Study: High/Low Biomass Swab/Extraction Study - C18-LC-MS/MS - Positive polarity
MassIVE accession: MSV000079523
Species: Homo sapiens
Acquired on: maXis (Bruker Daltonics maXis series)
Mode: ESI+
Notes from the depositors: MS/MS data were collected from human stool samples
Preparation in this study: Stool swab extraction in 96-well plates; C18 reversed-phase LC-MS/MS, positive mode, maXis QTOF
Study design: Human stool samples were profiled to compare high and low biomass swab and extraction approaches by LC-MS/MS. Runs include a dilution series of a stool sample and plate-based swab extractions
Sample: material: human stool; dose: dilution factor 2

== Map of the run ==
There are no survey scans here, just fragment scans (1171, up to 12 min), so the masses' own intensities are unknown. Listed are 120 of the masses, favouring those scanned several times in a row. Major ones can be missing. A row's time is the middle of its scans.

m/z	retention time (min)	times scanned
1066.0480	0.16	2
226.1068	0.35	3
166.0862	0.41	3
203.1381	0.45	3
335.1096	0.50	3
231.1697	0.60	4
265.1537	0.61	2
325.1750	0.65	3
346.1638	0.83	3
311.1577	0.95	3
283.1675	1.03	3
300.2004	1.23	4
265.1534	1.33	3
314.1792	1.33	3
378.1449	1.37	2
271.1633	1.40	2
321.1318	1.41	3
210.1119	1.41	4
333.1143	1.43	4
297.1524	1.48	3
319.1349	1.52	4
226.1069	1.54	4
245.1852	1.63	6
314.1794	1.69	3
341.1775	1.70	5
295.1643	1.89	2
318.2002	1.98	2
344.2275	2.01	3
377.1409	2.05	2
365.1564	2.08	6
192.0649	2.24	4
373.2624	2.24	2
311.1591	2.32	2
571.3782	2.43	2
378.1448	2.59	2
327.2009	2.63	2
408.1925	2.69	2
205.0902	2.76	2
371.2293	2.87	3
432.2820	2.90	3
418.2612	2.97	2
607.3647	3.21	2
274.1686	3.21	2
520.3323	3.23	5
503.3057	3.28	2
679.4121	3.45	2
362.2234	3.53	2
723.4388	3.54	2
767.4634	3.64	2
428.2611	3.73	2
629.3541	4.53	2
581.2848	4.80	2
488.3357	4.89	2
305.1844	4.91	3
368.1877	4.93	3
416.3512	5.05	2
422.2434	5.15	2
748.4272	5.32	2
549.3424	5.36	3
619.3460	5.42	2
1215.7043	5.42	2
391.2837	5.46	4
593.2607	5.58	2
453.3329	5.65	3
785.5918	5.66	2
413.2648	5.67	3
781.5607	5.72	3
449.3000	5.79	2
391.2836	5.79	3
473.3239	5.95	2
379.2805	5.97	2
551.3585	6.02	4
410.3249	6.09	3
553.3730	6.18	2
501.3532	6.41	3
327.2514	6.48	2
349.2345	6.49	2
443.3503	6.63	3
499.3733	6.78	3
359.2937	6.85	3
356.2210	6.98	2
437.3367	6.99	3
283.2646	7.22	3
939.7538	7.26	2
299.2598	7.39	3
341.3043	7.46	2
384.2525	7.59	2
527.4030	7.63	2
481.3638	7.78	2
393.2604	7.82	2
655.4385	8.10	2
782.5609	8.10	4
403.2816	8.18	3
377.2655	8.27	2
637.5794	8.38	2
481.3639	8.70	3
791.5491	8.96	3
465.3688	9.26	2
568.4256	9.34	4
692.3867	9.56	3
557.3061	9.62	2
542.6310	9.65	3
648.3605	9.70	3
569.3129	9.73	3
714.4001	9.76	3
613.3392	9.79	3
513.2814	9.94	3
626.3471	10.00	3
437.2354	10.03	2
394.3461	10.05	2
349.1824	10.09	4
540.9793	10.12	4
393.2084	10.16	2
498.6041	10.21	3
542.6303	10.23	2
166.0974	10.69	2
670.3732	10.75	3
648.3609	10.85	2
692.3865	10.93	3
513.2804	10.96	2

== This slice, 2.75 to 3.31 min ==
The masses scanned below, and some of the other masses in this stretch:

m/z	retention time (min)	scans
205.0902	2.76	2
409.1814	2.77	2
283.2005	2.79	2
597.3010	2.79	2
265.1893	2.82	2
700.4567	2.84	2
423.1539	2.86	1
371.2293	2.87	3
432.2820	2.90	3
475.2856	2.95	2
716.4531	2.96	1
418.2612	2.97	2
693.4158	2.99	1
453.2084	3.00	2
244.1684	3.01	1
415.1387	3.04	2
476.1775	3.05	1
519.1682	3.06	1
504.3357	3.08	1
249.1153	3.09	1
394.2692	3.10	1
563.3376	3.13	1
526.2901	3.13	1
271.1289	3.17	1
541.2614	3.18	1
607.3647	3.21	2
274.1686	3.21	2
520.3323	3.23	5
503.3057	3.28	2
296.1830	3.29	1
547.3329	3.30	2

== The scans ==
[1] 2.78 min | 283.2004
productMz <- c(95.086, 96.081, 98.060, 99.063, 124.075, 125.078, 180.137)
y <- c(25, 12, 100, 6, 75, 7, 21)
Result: Likely formula C15H26N2O3 ([M+H]+, ion C15H27N2O3+).
Annotated peaks: 180.137 = C11H18NO+ | 124.075 = C7H10NO+ | 98.060 = C5H8NO+ | 96.081 = C6H10N+ | 95.086 = C7H11+

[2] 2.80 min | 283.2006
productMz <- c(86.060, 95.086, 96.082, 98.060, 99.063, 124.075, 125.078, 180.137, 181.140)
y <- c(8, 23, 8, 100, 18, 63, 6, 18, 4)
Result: Likely formula C15H26N2O3 ([M+H]+, ion C15H27N2O3+).
Annotated peaks: 180.137 = C11H18NO+ | 124.075 = C7H10NO+ | 98.060 = C5H8NO+ | 95.086 = C7H11+ | 86.060 = C4H8NO+

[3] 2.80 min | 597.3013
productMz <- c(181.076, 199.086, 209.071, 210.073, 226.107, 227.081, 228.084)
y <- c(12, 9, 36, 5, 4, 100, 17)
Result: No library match. Tentative formulas, best first: C29H45N2O11+, score 0.09.

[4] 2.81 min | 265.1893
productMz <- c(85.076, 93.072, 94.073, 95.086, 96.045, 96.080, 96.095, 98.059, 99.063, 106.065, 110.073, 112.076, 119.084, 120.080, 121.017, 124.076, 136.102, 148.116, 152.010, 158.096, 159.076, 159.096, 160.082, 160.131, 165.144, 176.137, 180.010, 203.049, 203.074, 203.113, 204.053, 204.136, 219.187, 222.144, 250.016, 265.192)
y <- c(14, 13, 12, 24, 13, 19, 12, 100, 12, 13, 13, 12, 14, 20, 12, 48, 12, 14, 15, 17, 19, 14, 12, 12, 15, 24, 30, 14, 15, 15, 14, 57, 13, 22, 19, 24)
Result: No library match. No confident formula. Low-mass fragments fit 124.076 C7H10NO+, 120.080 C8H10N+, 106.065 C7H8N+, 96.080 C6H10N+, 96.045 C5H6NO+, 95.086 C7H11+, 85.076 C4H9N2+. Commonly read as 120.080 (phenylalanine immonium), though other structures fit.

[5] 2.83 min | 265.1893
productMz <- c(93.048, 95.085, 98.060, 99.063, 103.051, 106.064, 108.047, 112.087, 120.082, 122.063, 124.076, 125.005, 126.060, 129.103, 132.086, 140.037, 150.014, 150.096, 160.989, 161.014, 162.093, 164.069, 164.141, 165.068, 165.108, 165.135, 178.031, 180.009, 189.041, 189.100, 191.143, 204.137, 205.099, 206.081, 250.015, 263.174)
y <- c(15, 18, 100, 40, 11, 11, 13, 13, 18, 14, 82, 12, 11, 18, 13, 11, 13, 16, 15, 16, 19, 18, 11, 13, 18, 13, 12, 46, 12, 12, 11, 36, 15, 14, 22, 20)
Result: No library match. No confident formula. Low-mass fragments fit 124.076 C7H10NO+, 106.064 C7H8N+, 98.060 C5H8NO+, 95.085 C7H11+.

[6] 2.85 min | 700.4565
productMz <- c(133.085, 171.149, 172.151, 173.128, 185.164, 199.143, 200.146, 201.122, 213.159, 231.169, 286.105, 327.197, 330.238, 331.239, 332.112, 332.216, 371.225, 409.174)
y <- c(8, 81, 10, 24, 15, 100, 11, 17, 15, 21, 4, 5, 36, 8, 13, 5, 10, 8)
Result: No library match. No confident formula. Low-mass fragments fit 173.128 C8H17N2O2+, 171.149 C9H19N2O+.

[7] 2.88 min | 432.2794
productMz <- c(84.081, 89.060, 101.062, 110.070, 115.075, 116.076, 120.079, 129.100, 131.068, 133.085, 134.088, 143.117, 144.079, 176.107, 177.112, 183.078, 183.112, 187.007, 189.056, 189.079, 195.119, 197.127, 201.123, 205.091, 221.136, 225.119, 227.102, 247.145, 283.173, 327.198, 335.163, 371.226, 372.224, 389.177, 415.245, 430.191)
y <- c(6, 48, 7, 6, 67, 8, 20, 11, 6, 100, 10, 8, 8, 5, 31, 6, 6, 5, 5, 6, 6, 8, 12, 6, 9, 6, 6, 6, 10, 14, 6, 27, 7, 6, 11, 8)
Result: Ion formula C18H42NO10+; adduct and structure open.
Annotated peaks: 371.226 = C16H35O9+ (loss of C2H7NO) | 283.173 = C12H27O7+ | 177.112 = C8H17O4+ | 176.107 = C11H14NO+ | 144.079 = C10H10N+ | 133.085 = C6H13O3+ | 115.075 = C6H11O2+ | 89.060 = C4H9O2+ | 84.081 = C5H10N+

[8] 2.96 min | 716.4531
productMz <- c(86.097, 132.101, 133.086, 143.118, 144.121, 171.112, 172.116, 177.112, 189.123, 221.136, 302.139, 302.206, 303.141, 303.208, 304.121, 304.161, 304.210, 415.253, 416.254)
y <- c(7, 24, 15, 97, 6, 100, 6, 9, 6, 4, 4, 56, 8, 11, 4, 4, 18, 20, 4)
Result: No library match. No confident formula. Low-mass fragments fit 171.112 C8H15N2O2+, 143.118 C7H15N2O+, 133.086 C6H13O3+, 86.097 C5H12N+.

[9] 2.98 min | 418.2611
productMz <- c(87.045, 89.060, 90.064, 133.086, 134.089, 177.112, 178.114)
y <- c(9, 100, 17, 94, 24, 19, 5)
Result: Likely formula C17H36O10 ([M+NH4]+, ion C17H40NO10+).
Structure candidates for C17H36O10 [M+NH4]+, most likely first: OCCOCCOCCOCCOCCOCC(O)COCCOCCO (in silico) 0.05 | OCCOCCOCCOCCOCCOCCOCCOCCOCO (in silico) 0.04 | COC(O)COCCOCCOCCOCCOCCOCCOCCO 0.03 | something else 0.88
Annotated peaks: 177.112 = C8H17O4+ | 133.086 = C6H13O3+ | 89.060 = C4H9O2+ | 87.045 = C4H7O2+

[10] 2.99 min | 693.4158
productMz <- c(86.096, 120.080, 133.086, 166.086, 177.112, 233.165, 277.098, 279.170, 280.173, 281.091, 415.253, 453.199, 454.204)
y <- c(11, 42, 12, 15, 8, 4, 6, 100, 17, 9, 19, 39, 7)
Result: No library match. No confident formula. Low-mass fragments fit 133.086 C6H13O3+, 120.080 C8H10N+, 86.096 C5H12N+. Commonly read as 120.080 (phenylalanine immonium), though other structures fit.

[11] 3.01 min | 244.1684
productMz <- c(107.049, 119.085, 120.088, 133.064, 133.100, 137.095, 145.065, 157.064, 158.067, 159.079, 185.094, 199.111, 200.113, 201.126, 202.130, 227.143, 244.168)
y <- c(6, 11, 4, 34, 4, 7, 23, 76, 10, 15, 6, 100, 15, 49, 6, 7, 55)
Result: Ion formula C16H22NO+; adduct and structure open.
Annotated peaks: 244.168 = C16H22NO+ precursor | 201.126 = C14H17O+ (loss of C2H5N) | 199.111 = C14H15O+ (loss of C2H7N) | 185.094 = C13H13O+ (loss of C3H9N) | 157.064 = C11H9O+ (loss of C5H13N) | 145.065 = C10H9O+ (loss of C6H13N) | 137.095 = C9H13O+ | 133.100 = C10H13+ | 133.064 = C9H9O+ | 119.085 = C9H11+ | 107.049 = C7H7O+

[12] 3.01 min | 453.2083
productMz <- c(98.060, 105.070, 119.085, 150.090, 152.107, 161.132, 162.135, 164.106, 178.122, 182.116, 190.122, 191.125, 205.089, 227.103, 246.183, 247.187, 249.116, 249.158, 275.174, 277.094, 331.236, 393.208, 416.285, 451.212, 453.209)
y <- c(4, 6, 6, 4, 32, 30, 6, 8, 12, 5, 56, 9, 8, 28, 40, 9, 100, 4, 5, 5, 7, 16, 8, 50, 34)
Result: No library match. No confident formula. Low-mass fragments fit 161.132 C12H17+, 152.107 C9H14NO+, 119.085 C9H11+, 105.070 C8H9+.

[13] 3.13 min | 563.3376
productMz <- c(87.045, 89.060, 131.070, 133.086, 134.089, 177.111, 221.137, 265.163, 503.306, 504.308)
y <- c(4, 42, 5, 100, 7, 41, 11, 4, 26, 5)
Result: Likely formula C23H47NO13 ([M+NH4]+, ion C23H51N2O13+).
Structure candidates for C23H47NO13 [M+NH4]+, most likely first: NC(=O)OCCOCCOCCOCCOCCOCCOCCOCCOCCOCCOCCO (in silico) 0.21 | something else 0.79
Annotated peaks: 503.306 = C22H47O12+ (loss of CH4N2O) | 265.163 = C12H25O6+ | 221.137 = C10H21O5+ | 177.111 = C8H17O4+ | 133.086 = C6H13O3+ | 131.070 = C6H11O3+ | 87.045 = C4H7O2+

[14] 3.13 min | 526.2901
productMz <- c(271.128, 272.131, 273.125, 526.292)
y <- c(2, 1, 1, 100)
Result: Best ion formula, uncertain: C29H40N3O6+.
Annotated peaks: 526.292 = C29H40N3O6+ precursor | 272.131 = C19H16N2+• | 271.128 = C12H19N2O5+

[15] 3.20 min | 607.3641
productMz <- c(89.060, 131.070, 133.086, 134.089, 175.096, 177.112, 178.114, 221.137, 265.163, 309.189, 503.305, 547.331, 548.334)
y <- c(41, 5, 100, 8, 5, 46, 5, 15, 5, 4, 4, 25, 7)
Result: Likely formula C25H51NO14 ([M+NH4]+, ion C25H55N2O14+).
Structure candidates for C25H51NO14 [M+NH4]+, most likely first: NC(=O)OCCOCCOCCOCCOCCOCCOCCOCCOCCOCCOCCOCCO (in silico) 0.16 | something else 0.84
Annotated peaks: 547.331 = C24H51O13+ (loss of CH4N2O) | 503.305 = C22H47O12+ | 309.189 = C14H29O7+ | 265.163 = C12H25O6+ | 221.137 = C10H21O5+ | 177.112 = C8H17O4+ | 175.096 = C8H15O4+ | 133.086 = C6H13O3+ | 131.070 = C6H11O3+ | 89.060 = C4H9O2+

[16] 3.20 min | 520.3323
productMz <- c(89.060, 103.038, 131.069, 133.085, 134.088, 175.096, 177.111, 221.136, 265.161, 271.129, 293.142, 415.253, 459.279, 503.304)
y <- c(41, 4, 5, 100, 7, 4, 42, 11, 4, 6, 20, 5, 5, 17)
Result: Level 3: C22H46O12 | [M+NH4]+ | undecaethylene glycol or isomer | OCCOCCOCCOCCOCCOCCOCCOCCOCCOCCOCCO.
Annotated peaks: 503.304 = C22H47O12+ (loss of NH3) | 177.111 = C8H17O4+ | 175.096 = C8H15O4+ | 133.085 = C6H13O3+ | 131.069 = C6H11O3+ | 89.060 = C4H9O2+

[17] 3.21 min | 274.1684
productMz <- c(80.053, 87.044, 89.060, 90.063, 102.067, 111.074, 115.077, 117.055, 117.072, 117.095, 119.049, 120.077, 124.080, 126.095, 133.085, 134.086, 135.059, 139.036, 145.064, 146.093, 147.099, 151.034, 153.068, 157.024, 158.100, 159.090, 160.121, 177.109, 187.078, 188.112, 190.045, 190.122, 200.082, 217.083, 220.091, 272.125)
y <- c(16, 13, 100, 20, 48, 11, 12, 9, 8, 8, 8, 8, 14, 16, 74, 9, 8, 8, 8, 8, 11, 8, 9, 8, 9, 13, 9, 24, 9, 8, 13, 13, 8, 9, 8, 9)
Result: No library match. No confident formula.

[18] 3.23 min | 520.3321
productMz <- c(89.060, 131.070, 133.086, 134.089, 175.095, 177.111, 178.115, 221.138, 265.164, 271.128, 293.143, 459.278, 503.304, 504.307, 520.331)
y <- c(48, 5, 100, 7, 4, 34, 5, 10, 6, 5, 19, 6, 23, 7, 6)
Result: Formula C22H46O12, ion [M+NH4]+. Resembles undecaethylene glycol (OCCOCCOCCOCCOCCOCCOCCOCCOCCOCCOCCO) but not peak for peak; possibly an isomer.
Annotated peaks: 520.331 = C22H50NO12+ precursor | 503.304 = C22H47O12+ (loss of NH3) | 221.138 = C10H21O5+ | 177.111 = C8H17O4+ | 175.095 = C8H15O4+ | 133.086 = C6H13O3+ | 131.070 = C6H11O3+ | 89.060 = C4H9O2+

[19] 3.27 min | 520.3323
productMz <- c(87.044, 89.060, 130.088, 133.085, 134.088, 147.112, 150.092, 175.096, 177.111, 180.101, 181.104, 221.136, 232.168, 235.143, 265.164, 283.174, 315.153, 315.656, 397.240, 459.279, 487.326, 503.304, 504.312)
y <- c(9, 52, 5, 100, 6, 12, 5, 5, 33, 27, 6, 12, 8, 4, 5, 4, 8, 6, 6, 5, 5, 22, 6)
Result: Ion formula C22H50NO12+; adduct and structure open. Likely class: Organooxygen compounds.
Annotated peaks: 503.304 = C22H47O12+ (loss of NH3) | 459.279 = C20H43O11+ (loss of C2H7NO) | 283.174 = C12H27O7+ | 265.164 = C12H25O6+ | 221.136 = C10H21O5+ | 180.101 = C10H14NO2+ | 177.111 = C8H17O4+ | 175.096 = C8H15O4+ | 133.085 = C6H13O3+ | 89.060 = C4H9O2+ | 87.044 = C4H7O2+

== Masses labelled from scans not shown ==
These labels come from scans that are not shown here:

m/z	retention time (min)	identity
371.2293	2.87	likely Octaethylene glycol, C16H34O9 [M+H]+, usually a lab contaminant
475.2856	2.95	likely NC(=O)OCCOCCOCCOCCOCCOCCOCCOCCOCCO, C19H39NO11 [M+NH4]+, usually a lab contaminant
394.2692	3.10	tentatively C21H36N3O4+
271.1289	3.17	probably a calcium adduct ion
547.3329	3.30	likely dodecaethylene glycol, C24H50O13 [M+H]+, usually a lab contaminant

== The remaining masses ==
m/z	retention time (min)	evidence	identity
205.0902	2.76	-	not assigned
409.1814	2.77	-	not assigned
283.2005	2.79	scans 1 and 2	probably C15H26N2O3 [M+H]+
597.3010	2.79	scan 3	not assigned
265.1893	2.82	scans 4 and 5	not assigned
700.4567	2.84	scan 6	not assigned
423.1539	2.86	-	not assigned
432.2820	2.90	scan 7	C18H42NO10+
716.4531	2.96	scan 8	not assigned
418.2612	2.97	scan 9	probably C17H36O10 [M+NH4]+
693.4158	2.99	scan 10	not assigned
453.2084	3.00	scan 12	not assigned
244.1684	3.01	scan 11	C16H22NO+
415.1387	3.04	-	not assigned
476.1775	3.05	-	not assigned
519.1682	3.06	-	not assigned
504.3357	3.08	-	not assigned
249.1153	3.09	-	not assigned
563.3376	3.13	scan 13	probably C23H47NO13 [M+NH4]+
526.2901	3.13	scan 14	tentatively C29H40N3O6+
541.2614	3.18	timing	probably [M+K]+ of the molecule that gives 520.3323 (tentatively undecaethylene glycol or an isomer), usually a lab contaminant
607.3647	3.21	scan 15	probably C25H51NO14 [M+NH4]+
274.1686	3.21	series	probably a PEG-type polymer or detergent, one of a series with steps of C2H4O
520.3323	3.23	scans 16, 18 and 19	tentatively undecaethylene glycol or an isomer, C22H46O12 [M+NH4]+, usually a lab contaminant
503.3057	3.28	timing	probably [M+H]+ of the molecule that gives 520.3323 (tentatively undecaethylene glycol or an isomer), usually a lab contaminant
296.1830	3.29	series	probably a PEG-type polymer or detergent, one of a series with steps of C2H4O

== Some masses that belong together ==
- At 3.23 min, 3 masses probably come from one molecule, tentatively undecaethylene glycol or an isomer (C22H46O12), usually a lab contaminant: 520.3323 [M+NH4]+, 503.3057 [M+H]+ and 541.2614 [M+K]+.